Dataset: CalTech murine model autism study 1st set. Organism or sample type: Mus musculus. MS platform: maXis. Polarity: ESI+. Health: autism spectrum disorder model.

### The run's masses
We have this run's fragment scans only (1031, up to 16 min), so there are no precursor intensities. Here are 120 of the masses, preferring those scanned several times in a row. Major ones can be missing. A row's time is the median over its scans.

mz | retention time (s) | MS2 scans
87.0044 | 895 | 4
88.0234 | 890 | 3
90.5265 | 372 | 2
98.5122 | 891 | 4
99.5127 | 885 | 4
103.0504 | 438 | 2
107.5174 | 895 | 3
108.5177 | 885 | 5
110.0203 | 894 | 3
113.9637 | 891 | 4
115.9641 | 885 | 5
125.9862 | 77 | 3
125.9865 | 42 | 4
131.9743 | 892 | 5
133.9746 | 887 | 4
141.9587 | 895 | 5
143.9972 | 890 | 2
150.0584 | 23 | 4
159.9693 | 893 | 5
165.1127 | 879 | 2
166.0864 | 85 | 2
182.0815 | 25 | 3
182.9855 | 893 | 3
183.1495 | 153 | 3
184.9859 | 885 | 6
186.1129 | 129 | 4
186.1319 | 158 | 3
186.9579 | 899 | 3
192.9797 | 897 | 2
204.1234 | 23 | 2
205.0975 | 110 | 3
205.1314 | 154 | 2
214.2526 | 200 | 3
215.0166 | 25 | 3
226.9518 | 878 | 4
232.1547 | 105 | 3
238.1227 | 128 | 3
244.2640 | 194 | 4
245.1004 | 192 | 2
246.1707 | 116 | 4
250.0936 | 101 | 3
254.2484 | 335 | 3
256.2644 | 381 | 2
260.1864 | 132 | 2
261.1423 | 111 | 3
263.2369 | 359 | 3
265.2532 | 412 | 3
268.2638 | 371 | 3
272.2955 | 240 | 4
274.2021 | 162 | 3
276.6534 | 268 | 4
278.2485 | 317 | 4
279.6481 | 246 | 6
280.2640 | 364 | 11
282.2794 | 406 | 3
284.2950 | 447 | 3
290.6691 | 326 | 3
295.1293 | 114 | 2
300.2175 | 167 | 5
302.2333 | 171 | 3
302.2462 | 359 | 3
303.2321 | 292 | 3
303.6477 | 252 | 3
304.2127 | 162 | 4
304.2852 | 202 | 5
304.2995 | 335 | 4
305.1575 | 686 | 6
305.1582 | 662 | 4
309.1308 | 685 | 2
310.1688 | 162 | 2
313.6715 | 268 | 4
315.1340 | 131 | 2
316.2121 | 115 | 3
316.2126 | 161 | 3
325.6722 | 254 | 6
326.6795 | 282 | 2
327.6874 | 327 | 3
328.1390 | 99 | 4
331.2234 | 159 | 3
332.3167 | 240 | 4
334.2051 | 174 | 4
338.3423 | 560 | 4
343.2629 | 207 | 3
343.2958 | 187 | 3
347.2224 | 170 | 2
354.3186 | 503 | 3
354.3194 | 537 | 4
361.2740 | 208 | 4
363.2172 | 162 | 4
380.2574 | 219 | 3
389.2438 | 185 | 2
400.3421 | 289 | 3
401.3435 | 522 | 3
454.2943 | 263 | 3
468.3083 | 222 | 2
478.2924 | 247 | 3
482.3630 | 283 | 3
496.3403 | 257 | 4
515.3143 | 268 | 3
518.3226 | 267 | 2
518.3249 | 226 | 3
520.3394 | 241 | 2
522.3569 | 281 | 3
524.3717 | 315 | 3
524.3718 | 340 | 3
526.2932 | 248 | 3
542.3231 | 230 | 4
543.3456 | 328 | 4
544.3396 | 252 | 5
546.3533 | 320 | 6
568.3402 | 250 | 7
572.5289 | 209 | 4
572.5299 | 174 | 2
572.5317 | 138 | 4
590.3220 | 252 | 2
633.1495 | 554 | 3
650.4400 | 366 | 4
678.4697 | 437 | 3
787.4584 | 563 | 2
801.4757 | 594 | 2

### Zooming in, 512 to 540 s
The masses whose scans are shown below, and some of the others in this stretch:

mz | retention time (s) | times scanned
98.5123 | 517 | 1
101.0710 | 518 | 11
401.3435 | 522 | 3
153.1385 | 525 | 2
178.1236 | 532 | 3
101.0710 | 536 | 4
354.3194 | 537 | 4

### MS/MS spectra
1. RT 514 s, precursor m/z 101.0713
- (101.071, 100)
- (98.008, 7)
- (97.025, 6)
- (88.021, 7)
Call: Ion C4H9N2O+, likely [M+H]+ of C4H8N2O; structure open.

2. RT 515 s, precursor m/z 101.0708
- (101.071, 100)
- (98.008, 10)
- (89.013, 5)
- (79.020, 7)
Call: Ion formula probably C4H9N2O+.

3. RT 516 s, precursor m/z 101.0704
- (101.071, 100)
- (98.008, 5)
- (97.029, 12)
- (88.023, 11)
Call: Ion formula probably C4H9N2O+. A better scan would help confirm this.

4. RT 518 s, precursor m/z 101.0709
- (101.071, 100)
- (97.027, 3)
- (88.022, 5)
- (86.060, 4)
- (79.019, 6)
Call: Ion C4H9N2O+, likely [M+H]+ of C4H8N2O; structure open.

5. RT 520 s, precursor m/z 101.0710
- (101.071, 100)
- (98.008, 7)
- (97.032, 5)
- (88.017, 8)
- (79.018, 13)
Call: Ion formula probably C4H9N2O+. A better scan would help confirm this.

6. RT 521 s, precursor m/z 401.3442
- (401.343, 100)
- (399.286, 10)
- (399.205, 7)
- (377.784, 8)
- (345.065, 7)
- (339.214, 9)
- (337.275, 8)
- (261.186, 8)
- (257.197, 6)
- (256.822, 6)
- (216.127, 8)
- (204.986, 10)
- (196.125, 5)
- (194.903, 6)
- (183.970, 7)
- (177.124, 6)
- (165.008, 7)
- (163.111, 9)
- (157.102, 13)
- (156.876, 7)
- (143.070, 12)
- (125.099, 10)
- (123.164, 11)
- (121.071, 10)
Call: Ion formula probably C27H45O2+. A better scan would help confirm this.

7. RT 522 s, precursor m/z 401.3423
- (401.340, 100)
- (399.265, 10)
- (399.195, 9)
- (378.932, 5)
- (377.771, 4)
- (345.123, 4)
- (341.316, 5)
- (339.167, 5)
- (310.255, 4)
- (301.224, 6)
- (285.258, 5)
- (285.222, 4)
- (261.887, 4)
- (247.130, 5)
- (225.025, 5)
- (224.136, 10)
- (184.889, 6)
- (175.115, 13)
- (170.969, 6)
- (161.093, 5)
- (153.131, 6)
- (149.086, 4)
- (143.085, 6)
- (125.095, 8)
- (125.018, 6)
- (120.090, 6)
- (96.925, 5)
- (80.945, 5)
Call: Ion formula probably C27H45O2+. A better scan would help confirm this.

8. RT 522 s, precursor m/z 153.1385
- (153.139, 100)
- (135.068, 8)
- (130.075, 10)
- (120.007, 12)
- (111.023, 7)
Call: Ion formula probably C9H17N2+. A better scan would help confirm this.

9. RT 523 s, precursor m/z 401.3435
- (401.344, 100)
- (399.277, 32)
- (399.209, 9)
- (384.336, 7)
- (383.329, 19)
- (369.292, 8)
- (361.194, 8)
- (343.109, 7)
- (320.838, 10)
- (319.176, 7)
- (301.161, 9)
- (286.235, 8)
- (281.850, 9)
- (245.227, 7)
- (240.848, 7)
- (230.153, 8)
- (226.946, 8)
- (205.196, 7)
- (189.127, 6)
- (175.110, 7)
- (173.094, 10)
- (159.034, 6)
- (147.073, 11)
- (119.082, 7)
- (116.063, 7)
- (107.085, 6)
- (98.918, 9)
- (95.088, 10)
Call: Ion formula probably C27H45O2+. A better scan would help confirm this.

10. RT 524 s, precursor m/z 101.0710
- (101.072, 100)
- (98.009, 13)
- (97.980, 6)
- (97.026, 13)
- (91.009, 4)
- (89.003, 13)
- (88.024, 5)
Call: Ion formula probably C4H9N2O+. A better scan would help confirm this.

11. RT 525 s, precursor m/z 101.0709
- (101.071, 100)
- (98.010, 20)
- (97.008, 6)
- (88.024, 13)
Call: Ion formula probably C4H9N2O+.

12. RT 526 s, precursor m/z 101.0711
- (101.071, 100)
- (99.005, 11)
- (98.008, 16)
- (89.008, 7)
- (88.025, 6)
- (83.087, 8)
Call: Ion formula probably C4H9N2O+. A better scan would help confirm this.

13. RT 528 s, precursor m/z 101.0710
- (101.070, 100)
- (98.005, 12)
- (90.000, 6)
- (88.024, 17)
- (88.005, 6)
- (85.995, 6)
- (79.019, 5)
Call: Ion formula probably C4H9N2O+. A better scan would help confirm this.

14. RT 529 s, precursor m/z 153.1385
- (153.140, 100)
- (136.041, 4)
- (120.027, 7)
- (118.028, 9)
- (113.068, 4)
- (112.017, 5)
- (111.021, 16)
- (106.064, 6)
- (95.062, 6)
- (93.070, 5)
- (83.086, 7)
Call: Ion formula probably C9H17N2+. A better scan would help confirm this.

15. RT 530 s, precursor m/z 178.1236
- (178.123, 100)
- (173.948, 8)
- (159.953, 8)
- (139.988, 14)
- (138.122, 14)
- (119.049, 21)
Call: Ion formula C11H16NO+; adduct and structure open. A better scan would help confirm this.

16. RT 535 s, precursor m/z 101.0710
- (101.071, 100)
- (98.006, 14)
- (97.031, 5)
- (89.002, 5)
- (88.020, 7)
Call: Ion formula probably C4H9N2O+. A better scan would help confirm this.

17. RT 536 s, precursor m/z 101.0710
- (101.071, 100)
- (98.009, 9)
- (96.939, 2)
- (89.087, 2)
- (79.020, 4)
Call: Ion C4H9N2O+, likely [M+H]+ of C4H8N2O; structure open.

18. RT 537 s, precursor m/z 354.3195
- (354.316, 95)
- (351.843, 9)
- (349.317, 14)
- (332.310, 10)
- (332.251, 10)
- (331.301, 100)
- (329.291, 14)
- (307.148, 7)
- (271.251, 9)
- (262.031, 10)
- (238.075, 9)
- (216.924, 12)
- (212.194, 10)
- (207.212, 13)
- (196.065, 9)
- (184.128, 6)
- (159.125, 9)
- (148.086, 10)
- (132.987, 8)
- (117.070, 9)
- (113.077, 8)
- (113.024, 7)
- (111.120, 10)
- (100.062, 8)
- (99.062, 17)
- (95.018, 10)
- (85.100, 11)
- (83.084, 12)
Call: Fragments with one fitting formula: 117.070 C9H9+, 113.024 C5H5O3+.

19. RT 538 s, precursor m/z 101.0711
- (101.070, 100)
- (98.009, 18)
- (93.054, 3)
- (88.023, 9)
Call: Ion formula probably C4H9N2O+.

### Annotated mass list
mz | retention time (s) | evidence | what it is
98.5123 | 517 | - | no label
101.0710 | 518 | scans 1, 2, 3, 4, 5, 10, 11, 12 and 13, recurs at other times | probably C4H8N2O [M+H]+ (perhaps background, or a peak's tail)
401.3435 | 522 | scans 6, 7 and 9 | tentatively C27H45O2+
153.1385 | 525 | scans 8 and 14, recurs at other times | tentatively C9H17N2+ (perhaps background, or a peak's tail)
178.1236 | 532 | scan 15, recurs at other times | probably C11H16NO+ (perhaps background, or a peak's tail)
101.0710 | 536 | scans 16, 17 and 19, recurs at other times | probably C4H8N2O [M+H]+ (perhaps background, or a peak's tail)
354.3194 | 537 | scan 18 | no label